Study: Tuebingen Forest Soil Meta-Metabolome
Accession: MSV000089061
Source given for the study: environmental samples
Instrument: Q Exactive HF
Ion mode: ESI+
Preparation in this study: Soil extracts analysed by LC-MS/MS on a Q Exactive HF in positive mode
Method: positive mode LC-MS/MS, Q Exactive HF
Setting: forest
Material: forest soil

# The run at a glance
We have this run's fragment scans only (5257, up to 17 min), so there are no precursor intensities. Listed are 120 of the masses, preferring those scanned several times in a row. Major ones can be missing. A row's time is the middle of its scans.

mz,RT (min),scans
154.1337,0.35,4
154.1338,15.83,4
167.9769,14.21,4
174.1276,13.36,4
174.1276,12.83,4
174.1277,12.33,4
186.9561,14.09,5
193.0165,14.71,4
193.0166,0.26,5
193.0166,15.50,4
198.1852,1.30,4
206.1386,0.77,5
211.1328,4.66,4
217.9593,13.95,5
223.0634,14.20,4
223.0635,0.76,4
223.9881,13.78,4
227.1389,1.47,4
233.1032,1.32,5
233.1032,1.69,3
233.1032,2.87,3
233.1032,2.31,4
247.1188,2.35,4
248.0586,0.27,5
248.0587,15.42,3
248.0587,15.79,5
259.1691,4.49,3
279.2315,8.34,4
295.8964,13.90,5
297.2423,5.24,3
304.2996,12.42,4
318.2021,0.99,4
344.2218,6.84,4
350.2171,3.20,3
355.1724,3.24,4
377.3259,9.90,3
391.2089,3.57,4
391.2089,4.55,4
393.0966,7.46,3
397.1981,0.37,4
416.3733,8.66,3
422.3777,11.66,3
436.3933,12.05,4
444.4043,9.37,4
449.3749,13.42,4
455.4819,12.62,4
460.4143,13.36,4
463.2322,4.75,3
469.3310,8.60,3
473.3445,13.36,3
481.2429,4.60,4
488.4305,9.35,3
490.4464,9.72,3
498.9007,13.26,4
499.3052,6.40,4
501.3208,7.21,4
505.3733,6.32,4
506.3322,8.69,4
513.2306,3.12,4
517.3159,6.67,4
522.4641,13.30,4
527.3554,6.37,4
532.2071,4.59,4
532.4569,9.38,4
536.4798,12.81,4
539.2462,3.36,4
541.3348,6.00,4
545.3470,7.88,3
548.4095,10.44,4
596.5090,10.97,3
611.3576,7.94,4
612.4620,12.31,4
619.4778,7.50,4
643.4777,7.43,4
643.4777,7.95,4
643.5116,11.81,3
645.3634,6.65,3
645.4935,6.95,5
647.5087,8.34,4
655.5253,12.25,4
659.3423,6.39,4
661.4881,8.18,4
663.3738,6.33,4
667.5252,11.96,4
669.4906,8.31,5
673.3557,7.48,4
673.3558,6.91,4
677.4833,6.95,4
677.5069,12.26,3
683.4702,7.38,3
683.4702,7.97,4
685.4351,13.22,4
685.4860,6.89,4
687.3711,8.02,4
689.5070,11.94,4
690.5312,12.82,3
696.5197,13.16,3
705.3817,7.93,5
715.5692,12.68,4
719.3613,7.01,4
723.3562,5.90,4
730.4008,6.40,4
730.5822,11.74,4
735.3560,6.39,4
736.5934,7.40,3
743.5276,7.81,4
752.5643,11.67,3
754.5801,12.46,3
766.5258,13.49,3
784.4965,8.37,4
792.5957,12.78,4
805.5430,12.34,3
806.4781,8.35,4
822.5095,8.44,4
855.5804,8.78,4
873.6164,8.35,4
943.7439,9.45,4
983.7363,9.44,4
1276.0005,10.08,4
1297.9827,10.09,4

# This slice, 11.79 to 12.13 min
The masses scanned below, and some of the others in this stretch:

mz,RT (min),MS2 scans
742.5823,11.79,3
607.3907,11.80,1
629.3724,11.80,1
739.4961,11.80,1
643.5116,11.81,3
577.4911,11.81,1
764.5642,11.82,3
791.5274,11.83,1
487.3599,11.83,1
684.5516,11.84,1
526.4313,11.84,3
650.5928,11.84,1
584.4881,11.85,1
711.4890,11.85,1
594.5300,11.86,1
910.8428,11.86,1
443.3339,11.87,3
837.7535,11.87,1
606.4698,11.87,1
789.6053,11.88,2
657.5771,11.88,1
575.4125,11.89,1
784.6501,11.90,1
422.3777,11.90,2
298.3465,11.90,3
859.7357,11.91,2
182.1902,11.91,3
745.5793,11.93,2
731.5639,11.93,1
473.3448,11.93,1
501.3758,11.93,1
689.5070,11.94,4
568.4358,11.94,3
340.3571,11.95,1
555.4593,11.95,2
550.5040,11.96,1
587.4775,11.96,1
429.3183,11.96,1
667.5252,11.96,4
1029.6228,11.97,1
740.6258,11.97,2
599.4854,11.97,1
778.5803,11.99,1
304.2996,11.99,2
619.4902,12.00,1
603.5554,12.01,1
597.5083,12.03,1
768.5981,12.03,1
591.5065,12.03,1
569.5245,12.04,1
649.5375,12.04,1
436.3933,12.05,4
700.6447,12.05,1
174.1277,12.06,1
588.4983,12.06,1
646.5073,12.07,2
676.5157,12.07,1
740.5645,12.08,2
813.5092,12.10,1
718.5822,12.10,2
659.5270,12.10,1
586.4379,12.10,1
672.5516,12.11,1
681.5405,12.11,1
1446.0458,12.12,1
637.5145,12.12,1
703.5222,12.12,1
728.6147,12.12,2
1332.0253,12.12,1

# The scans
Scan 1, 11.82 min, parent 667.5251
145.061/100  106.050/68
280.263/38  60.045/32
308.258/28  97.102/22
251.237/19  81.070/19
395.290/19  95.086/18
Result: Ion C38H71N2O7+, likely [M+H]+ of C38H70N2O7; structure open. Confidence 0.97. Likely class: Carboxylic acids and derivatives.
Ranked candidates for C38H70N2O7 [M+H]+:
CCCCCCC=CCCCCCCCC(=O)OC(CCCCCCCC)CCCCCCCC(=O)NCC(=O)NC(CO)C(=O)O 0.11
CC(C)CCCCCCCCC=CCCC(=O)OC(CCCCCCCCCCCC(C)C)CC(=O)NCC(=O)NC(CO)C(=O)O (in silico) 0.03
not listed 0.86
Peaks:
m/z 395.290 C22H39N2O4+
m/z 308.258 C19H34NO2+
m/z 280.263 C18H34NO+
m/z 251.237 C17H31O+
m/z 145.061 C5H9N2O3+
m/z 106.050 C3H8NO3+
m/z 97.102 C7H13+
m/z 95.086 C7H11+
m/z 81.070 C6H9+
m/z 60.045 C2H6NO+

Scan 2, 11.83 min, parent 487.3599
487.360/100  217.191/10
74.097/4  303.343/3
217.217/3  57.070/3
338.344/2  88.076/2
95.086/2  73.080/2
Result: Composition C25H52NaO7+; not identified further. This ion alone may not settle the call.

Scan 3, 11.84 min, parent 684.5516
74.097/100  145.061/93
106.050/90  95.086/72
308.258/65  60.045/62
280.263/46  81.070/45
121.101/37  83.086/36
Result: Composition C38H74N3O7+; not identified further. This ion alone may not settle the call. Confidence 0.94.
Peaks:
m/z 308.258 C19H34NO2+
m/z 280.263 C18H34NO+
m/z 145.061 C5H9N2O3+
m/z 106.050 C3H8NO3+
m/z 95.086 C7H11+
m/z 83.086 C6H11+
m/z 81.070 C6H9+
m/z 74.097 C4H12N+
m/z 60.045 C2H6NO+

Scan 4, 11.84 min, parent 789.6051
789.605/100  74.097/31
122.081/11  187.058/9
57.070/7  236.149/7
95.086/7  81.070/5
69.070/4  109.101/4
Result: By mass alone: 122.081 C4H12NO3+, 109.101 C8H13+, 95.086 C7H11+, 81.070 C6H9+, 74.097 C4H12N+, 69.070 C5H9+, 57.070 C4H9+.

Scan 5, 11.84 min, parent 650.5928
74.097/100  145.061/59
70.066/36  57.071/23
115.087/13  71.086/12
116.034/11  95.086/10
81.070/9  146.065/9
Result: By mass alone: 145.061 C5H9N2O3+, 116.034 C4H6NO3+, 115.087 C5H11N2O+, 95.086 C7H11+, 81.070 C6H9+.

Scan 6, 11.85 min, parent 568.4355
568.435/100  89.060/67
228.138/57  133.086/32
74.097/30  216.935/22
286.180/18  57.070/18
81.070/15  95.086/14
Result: Composition C36H58NO4+; not identified further. Confidence 0.95.
Peaks:
m/z 568.435 C36H58NO4+ precursor
m/z 286.180 C18H24NO2+
m/z 228.138 C15H18NO+
m/z 95.086 C7H11+
m/z 81.070 C6H9+
m/z 74.097 C4H12N+
m/z 57.070 C4H9+

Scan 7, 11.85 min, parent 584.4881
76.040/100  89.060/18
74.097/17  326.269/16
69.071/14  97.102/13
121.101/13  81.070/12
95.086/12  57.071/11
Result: Ion C34H66NO6+, likely [M+H]+ of C34H65NO6; structure open. Confidence 0.73. Likely class: Carboxylic acids and derivatives.
Ranked candidates for C34H65NO6 [M+H]+:
CC(C)CCCCCCCCCCCC(CC(=O)NCC(=O)O)OC(=O)CC(O)CCCCCCCCCC(C)C (in silico) 0.12
not listed 0.88
Peaks:
m/z 326.269 C19H36NO3+
m/z 97.102 C7H13+
m/z 95.086 C7H11+
m/z 81.070 C6H9+
m/z 76.040 C2H6NO2+
m/z 74.097 C4H12N+
m/z 69.071 C5H9+
m/z 57.071 C4H9+

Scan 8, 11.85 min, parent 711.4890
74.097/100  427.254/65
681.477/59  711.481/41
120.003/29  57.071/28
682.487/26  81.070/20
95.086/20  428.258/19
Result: By mass alone: 95.086 C7H11+, 81.070 C6H9+.

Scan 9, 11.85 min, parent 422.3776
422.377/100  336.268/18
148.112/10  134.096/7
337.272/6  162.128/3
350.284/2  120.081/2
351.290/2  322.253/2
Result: Composition C30H48N+; not identified further. Confidence 0.97. Likely class: Benzene and substituted derivatives. A better scan would help confirm this.
Peaks:
m/z 422.377 C30H48N+ precursor
m/z 350.284 C25H36N+ loss of C5H12
m/z 336.268 C24H34N+ loss of C6H14
m/z 322.253 C23H32N+
m/z 162.128 C11H16N+
m/z 148.112 C10H14N+
m/z 134.096 C9H12N+
m/z 120.081 C8H10N+

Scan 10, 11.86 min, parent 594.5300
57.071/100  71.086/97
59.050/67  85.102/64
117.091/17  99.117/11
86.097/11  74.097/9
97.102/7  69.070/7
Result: Ion C33H72NO7+, likely [M+NH4]+ of C33H68O7; structure open. Confidence 0.98. Likely class: Organooxygen compounds.
Ranked candidates for C33H68O7 [M+NH4]+:
CCCCCCCCCCCCCCCOCC(C)OCC(C)OCC(C)OCC(C)OCC(C)OCC(C)O (in silico) 0.18
not listed 0.82
Peaks:
m/z 117.091 C6H13O2+
m/z 99.117 C7H15+
m/z 97.102 C7H13+
m/z 85.102 C6H13+
m/z 71.086 C5H11+
m/z 69.070 C5H9+
m/z 59.050 C3H7O+
m/z 57.071 C4H9+

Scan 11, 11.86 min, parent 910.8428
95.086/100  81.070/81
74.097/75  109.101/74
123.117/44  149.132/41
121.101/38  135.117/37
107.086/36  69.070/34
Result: By mass alone: 149.132 C11H17+, 109.101 C8H13+, 107.086 C8H11+, 95.086 C7H11+, 81.070 C6H9+.

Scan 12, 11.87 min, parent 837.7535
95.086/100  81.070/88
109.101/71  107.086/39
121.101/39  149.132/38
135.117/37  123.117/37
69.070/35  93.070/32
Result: By mass alone: 149.132 C11H17+, 109.101 C8H13+, 107.086 C8H11+, 95.086 C7H11+, 93.070 C7H9+, 81.070 C6H9+.

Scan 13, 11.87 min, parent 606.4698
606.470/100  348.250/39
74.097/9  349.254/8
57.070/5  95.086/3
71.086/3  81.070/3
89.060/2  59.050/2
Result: Comes out with scan 7, and the two masses fit one molecule, C34H65NO6, as [M+H]+ there and [M+Na]+ here. Without that clue: By mass alone: 95.086 C7H11+, 81.070 C6H9+, 71.086 C5H11+.

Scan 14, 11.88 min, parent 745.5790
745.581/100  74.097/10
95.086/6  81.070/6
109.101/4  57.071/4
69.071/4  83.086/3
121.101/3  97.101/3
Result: By mass alone: 109.101 C8H13+, 97.101 C7H13+, 95.086 C7H11+, 83.086 C6H11+, 74.097 C4H12N+.

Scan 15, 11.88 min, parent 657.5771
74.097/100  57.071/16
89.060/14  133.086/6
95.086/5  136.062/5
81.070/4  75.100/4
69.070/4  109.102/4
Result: By mass alone: 95.086 C7H11+, 89.060 C4H9O2+.

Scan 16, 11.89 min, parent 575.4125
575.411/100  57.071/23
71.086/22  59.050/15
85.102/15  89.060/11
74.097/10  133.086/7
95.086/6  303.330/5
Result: Best ion formula, uncertain: C29H60NaO9+. Confidence 0.80. Likely class: Organooxygen compounds. This ion alone may not settle the call.
Peaks:
m/z 575.411 C29H60NaO9+ precursor
m/z 95.086 C7H11+
m/z 89.060 C4H9O2+
m/z 85.102 C6H13+
m/z 71.086 C5H11+
m/z 59.050 C3H7O+
m/z 57.071 C4H9+

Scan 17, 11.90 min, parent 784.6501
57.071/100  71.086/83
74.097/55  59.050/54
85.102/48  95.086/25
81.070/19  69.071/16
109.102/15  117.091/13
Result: Best ion formula, uncertain: C42H90NO11+. Confidence 0.59.
Peaks:
m/z 117.091 C6H13O2+
m/z 109.102 C8H13+
m/z 95.086 C7H11+
m/z 85.102 C6H13+
m/z 81.070 C6H9+
m/z 71.086 C5H11+
m/z 69.071 C5H9+
m/z 59.050 C3H7O+
m/z 57.071 C4H9+

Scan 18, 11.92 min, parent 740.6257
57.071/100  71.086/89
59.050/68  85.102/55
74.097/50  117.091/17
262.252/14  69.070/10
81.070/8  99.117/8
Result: Best ion formula, uncertain: C40H86NO10+. Confidence 0.67.
Peaks:
m/z 262.252 C18H32N+
m/z 117.091 C6H13O2+
m/z 99.117 C7H15+
m/z 85.102 C6H13+
m/z 81.070 C6H9+
m/z 71.086 C5H11+
m/z 69.070 C5H9+
m/z 59.050 C3H7O+
m/z 57.071 C4H9+

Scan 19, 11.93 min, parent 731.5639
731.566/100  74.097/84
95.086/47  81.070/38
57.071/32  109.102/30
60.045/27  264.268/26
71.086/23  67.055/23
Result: By mass alone: 109.102 C8H13+, 95.086 C7H11+, 71.086 C5H11+.

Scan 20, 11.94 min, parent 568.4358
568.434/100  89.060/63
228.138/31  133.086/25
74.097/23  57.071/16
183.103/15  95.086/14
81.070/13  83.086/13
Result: Composition C36H58NO4+; not identified further. Confidence 0.95.
Peaks:
m/z 568.434 C36H58NO4+ precursor
m/z 228.138 C15H18NO+
m/z 183.103 C13H13N+•
m/z 95.086 C7H11+
m/z 83.086 C6H11+
m/z 81.070 C6H9+
m/z 74.097 C4H12N+
m/z 57.071 C4H9+

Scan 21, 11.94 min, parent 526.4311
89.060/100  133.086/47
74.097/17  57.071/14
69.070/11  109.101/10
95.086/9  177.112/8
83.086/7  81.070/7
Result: Best ion formula, uncertain: C27H60NO8+. Confidence 0.62. Likely class: Organooxygen compounds.
Ranked candidates for C27H56O8 [M+NH4]+:
CCCCCCCCCCCCCOCCOCCOCCOCCOCCOCCOCCO 0.24
CC(C)CCCCCCCCCCOCCOCCOCCOCCOCCOCCOCCO 0.03
CCCCCCCCCCCC(C)OCCOCCOCCOCCOCCOCCOCCO (in silico) 0.03
not listed 0.70
Peaks:
m/z 109.101 C8H13+
m/z 95.086 C7H11+
m/z 83.086 C6H11+
m/z 81.070 C6H9+
m/z 69.070 C5H9+
m/z 57.071 C4H9+

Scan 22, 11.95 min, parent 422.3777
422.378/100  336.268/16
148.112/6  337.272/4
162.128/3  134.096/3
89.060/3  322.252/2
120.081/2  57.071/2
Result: Composition C30H48N+; not identified further. Confidence 0.94. Likely class: Benzene and substituted derivatives. A better scan would help confirm this.
Peaks:
m/z 422.378 C30H48N+ precursor
m/z 336.268 C24H34N+ loss of C6H14
m/z 162.128 C11H16N+
m/z 148.112 C10H14N+
m/z 134.096 C9H12N+
m/z 120.081 C8H10N+
m/z 57.071 C4H9+

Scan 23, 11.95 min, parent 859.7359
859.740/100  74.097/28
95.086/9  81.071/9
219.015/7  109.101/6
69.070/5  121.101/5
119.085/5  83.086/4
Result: By mass alone: 119.085 C9H11+, 109.101 C8H13+, 95.086 C7H11+, 83.086 C6H11+, 74.097 C4H12N+.

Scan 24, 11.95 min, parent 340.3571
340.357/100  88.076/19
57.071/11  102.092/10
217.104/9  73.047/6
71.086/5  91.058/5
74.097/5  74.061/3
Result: [M+H]+ of C22H45NO; a weak lead is Docosanamide, CCCCCCCCCCCCCCCCCCCCCC(N)=O or something close to it. Confidence 0.61. Likely class: Fatty Acyls.
Peaks:
m/z 340.357 C22H46NO+ precursor
m/z 102.092 C5H12NO+
m/z 88.076 C4H10NO+
m/z 74.097 C4H12N+
m/z 74.061 C3H8NO+
m/z 71.086 C5H11+
m/z 57.071 C4H9+

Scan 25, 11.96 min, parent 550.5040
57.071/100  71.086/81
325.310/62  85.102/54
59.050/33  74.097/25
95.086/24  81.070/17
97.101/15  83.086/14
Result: By mass alone: 97.101 C7H13+, 95.086 C7H11+, 85.102 C6H13+, 81.070 C6H9+.

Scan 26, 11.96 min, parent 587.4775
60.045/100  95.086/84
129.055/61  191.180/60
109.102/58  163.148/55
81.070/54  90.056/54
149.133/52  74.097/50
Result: By mass alone: 163.148 C12H19+, 149.133 C11H17+, 129.055 C6H9O3+, 109.102 C8H13+, 95.086 C7H11+, 74.097 C4H12N+.

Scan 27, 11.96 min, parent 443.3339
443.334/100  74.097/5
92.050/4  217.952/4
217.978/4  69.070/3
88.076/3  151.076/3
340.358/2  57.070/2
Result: By mass alone: 151.076 C9H11O2+, 92.050 C6H6N+, 88.076 C4H10NO+, 74.097 C4H12N+, 69.070 C5H9+.

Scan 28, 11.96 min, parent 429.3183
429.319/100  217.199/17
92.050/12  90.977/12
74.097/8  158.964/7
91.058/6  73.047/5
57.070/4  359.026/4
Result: Composition C22H46NaO6+; not identified further. This ion alone may not settle the call.

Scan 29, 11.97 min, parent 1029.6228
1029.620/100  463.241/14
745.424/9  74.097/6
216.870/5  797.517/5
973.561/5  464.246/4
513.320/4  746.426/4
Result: Losses from the precursor: C4H8 to 973.561.

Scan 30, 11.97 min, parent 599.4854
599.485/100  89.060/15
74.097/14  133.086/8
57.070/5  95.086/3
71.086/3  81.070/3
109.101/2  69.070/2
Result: Ion C33H68NaO7+, likely [M+Na]+ of C33H68O7; structure open. Confidence 0.90. Likely class: Organooxygen compounds. This ion alone may not settle the call.
Peaks:
m/z 599.485 C33H68NaO7+ precursor
m/z 109.101 C8H13+
m/z 95.086 C7H11+
m/z 81.070 C6H9+
m/z 71.086 C5H11+
m/z 69.070 C5H9+
m/z 57.070 C4H9+

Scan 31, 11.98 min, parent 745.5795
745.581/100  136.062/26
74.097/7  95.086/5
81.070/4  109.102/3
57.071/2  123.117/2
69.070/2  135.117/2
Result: By mass alone: 136.062 C5H6N5+, 109.102 C8H13+, 95.086 C7H11+, 81.070 C6H9+, 74.097 C4H12N+, 69.070 C5H9+. Possible markers: 136.062 (protonated adenine).

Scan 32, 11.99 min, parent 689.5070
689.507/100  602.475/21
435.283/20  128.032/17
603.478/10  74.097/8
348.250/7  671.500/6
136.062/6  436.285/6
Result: Comes out with scan 1, and the two masses fit one molecule, C38H70N2O7, as [M+H]+ there and [M+Na]+ here. [M+Na]+ of C38H70N2O7; a weak lead is CCCCCCCCC=CCCCC(CCCCCCCC(=O)NCC(=O)NC(CO)C(=O)O)OC(=O)CCCCCCCCCC or something close to it. Confidence 0.52. Likely class: Carboxylic acids and derivatives. This ion alone may not settle the call.
Peaks:
m/z 689.507 C38H70N2NaO7+ precursor
m/z 602.475 C35H65NNaO5+ loss of C3H5NO2
m/z 435.283 C22H40N2NaO5+
m/z 348.250 C19H35NNaO3+
m/z 128.032 C3H7NNaO3+
m/z 74.097 C4H12N+

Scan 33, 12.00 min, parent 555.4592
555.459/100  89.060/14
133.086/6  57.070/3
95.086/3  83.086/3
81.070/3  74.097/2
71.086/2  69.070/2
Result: By mass alone: 95.086 C7H11+, 89.060 C4H9O2+, 83.086 C6H11+, 74.097 C4H12N+, 71.086 C5H11+, 69.070 C5H9+. Possible markers: 89.060 (polyethylene glycol unit).

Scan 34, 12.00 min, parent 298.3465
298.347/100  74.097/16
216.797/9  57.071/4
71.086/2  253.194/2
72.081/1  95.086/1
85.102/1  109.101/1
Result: Composition C20H44N+; not identified further. Confidence 1.00. Likely class: Organonitrogen compounds.
Peaks:
m/z 298.347 C20H44N+ precursor
m/z 85.102 C6H13+
m/z 74.097 C4H12N+
m/z 72.081 C4H10N+
m/z 71.086 C5H11+
m/z 57.071 C4H9+

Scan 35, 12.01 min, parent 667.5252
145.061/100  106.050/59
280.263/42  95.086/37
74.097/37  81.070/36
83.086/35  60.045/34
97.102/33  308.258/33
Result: Appears at about the same time as scan 32, and together they fit one molecule, C38H70N2O7, as [M+Na]+ there and [M+H]+ here. That would make the ion C38H71N2O7+.
Ranked candidates for C38H70N2O7 [M+H]+:
CCCCCCC=CCCCCCCCC(=O)OC(CCCCCCCC)CCCCCCCC(=O)NCC(=O)NC(CO)C(=O)O 0.11
CC(C)CCCCCCCCC=CCCC(=O)OC(CCCCCCCCCCCC(C)C)CC(=O)NCC(=O)NC(CO)C(=O)O (in silico) 0.03
not listed 0.86
Peaks:
m/z 308.258 C19H34NO2+
m/z 280.263 C18H34NO+
m/z 145.061 C5H9N2O3+
m/z 106.050 C3H8NO3+
m/z 97.102 C7H13+
m/z 95.086 C7H11+
m/z 83.086 C6H11+
m/z 81.070 C6H9+
m/z 74.097 C4H12N+
m/z 60.045 C2H6NO+

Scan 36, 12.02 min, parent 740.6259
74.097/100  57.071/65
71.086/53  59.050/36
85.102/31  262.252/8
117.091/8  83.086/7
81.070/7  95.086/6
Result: Best ion formula, uncertain: C40H86NO10+. Confidence 0.67.
Peaks:
m/z 117.091 C6H13O2+
m/z 95.086 C7H11+
m/z 85.102 C6H13+
m/z 83.086 C6H11+
m/z 81.070 C6H9+
m/z 71.086 C5H11+
m/z 59.050 C3H7O+
m/z 57.071 C4H9+

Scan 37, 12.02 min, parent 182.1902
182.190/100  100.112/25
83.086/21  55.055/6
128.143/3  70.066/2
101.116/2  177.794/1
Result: Composition C12H24N+; not identified further. Confidence 1.00. Likely class: Organonitrogen compounds.
Peaks:
m/z 182.190 C12H24N+ precursor
m/z 128.143 C8H18N+ loss of C4H6
m/z 100.112 C6H14N+ loss of C6H10
m/z 83.086 C6H11+ loss of C6H13N
m/z 70.066 C4H8N+
m/z 55.055 C4H7+

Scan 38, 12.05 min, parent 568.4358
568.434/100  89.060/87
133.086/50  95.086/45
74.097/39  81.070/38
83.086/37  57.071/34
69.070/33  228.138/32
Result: Composition C36H58NO4+; not identified further. A better scan would help confirm this. Confidence 0.92.
Peaks:
m/z 568.434 C36H58NO4+ precursor
m/z 228.138 C15H18NO+
m/z 95.086 C7H11+
m/z 83.086 C6H11+
m/z 81.070 C6H9+
m/z 74.097 C4H12N+
m/z 69.070 C5H9+
m/z 57.071 C4H9+

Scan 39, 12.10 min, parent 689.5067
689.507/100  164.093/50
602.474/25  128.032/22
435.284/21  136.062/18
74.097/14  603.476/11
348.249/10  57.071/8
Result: This mass peaks at the same time as that of scan 1, and the two masses fit one molecule, C38H70N2O7, as [M+H]+ there and [M+Na]+ here. [M+Na]+ of C38H70N2O7; a weak lead is CCCCCCCCC=CCCCC(CCCCCCCC(=O)NCC(=O)NC(CO)C(=O)O)OC(=O)CCCCCCCCCC or something close to it. Confidence 0.52. Likely class: Carboxylic acids and derivatives. This ion alone may not settle the call.
Peaks:
m/z 689.507 C38H70N2NaO7+ precursor
m/z 435.284 C22H40N2NaO5+
m/z 128.032 C3H7NNaO3+
m/z 74.097 C4H12N+
m/z 57.071 C4H9+

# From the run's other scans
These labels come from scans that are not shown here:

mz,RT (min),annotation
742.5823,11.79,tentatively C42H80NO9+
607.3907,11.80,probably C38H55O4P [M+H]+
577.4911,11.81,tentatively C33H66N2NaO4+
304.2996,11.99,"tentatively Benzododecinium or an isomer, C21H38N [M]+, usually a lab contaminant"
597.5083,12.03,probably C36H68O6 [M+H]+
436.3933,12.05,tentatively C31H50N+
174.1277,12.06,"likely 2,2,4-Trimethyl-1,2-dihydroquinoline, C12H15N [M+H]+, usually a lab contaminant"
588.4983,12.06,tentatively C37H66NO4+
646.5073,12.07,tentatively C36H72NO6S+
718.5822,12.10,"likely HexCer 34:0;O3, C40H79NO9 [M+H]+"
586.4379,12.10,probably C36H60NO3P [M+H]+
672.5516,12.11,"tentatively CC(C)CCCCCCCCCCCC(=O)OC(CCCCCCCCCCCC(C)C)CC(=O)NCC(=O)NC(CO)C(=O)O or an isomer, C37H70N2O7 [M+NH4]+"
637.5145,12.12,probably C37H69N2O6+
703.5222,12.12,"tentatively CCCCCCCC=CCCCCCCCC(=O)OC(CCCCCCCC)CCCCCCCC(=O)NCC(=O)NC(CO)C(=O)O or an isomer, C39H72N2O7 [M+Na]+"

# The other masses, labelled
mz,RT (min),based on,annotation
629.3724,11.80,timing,probably [M+Na]+ of the molecule that gives 607.3907 (C38H55O4P)
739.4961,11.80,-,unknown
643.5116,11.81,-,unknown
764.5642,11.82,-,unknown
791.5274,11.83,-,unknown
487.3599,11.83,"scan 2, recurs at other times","probably C25H52NaO7+ (perhaps background, or a peak's tail)"
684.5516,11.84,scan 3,probably C38H74N3O7+
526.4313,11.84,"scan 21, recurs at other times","tentatively C27H60NO8+ (perhaps background, or a peak's tail)"
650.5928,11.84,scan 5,unknown
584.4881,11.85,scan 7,probably C34H65NO6 [M+H]+
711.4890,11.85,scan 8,unknown
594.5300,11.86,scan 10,probably C33H68O7 [M+NH4]+
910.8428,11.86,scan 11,unknown
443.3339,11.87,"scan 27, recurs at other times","unknown (perhaps background, or a peak's tail)"
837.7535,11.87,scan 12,unknown
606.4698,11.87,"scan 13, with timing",probably [M+Na]+ of the molecule that gives 584.4881 (C34H65NO6)
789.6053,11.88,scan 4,unknown
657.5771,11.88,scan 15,unknown
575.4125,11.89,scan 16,tentatively C29H60NaO9+
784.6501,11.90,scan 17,tentatively C42H90NO11+
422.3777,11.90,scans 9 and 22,probably C30H48N+
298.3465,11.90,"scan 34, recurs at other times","C20H44N+ (perhaps background, or a peak's tail)"
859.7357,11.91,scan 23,unknown
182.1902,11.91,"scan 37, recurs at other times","C12H24N+ (perhaps background, or a peak's tail)"
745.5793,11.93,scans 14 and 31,unknown
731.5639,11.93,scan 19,unknown
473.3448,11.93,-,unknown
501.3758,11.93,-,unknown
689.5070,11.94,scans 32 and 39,"tentatively CCCCCCCCC=CCCCC(CCCCCCCC(=O)NCC(=O)NC(CO)C(=O)O)OC(=O)CCCCCCCCCC or an isomer, C38H70N2O7 [M+Na]+"
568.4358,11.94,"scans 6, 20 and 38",C36H58NO4+
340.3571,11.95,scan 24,"tentatively Docosanamide or an isomer, C22H45NO [M+H]+, usually a lab contaminant"
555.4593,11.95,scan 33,unknown
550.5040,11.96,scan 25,unknown
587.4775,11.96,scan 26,unknown
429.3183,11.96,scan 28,probably C22H46NaO6+
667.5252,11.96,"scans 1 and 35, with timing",probably [M+H]+ of the molecule that gives 689.5070 (C38H70N2O7)
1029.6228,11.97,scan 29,unknown
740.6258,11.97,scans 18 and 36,tentatively C40H86NO10+
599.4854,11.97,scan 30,probably C33H68O7 [M+Na]+
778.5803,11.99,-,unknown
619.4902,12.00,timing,probably [M+Na]+ of the molecule that gives 597.5083 (C36H68O6)
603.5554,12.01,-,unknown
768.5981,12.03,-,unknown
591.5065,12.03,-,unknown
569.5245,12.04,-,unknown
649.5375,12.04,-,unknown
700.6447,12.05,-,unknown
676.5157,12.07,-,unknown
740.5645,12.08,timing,probably [M+Na]+ of the molecule that gives 718.5822 (likely HexCer 34:0;O3)
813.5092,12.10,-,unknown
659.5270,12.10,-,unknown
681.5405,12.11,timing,probably [M+H]+ of the molecule that gives 703.5222 (C39H72N2O7)
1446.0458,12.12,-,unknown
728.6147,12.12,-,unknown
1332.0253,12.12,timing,probably [2M+Na]+ of the molecule that gives 672.5516 (C37H70N2O7)

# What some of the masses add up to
- At 11.80 min, 2 masses probably come from one molecule, C38H55O4P: 607.3907 [M+H]+ and 629.3724 [M+Na]+.
- At 11.85 min, 2 masses probably come from one molecule, C34H65NO6: 584.4881 [M+H]+ and 606.4698 [M+Na]+.
- At 11.94 min, 2 masses probably come from one molecule, tentatively CCCCCCCCC=CCCCC(CCCCCCCC(=O)NCC(=O)NC(CO)C(=O)O)OC(=O)CCCCCCCCCC or an isomer (C38H70N2O7): 689.5070 [M+Na]+ and 667.5252 [M+H]+.
- At 12.03 min, 2 masses probably come from one molecule, C36H68O6: 597.5083 [M+H]+ and 619.4902 [M+Na]+.
- At 12.10 min, 2 masses probably come from one molecule, likely HexCer 34:0;O3 (C40H79NO9): 718.5822 [M+H]+ and 740.5645 [M+Na]+.
- At 12.11 min, 2 masses probably come from one molecule, tentatively CC(C)CCCCCCCCCCCC(=O)OC(CCCCCCCCCCCC(C)C)CC(=O)NCC(=O)NC(CO)C(=O)O or an isomer (C37H70N2O7): 672.5516 [M+NH4]+ and 1332.0253 [2M+Na]+.
- At 12.12 min, 2 masses probably come from one molecule, tentatively CCCCCCCC=CCCCCCCCC(=O)OC(CCCCCCCC)CCCCCCCC(=O)NCC(=O)NC(CO)C(=O)O or an isomer (C39H72N2O7): 703.5222 [M+Na]+ and 681.5405 [M+H]+.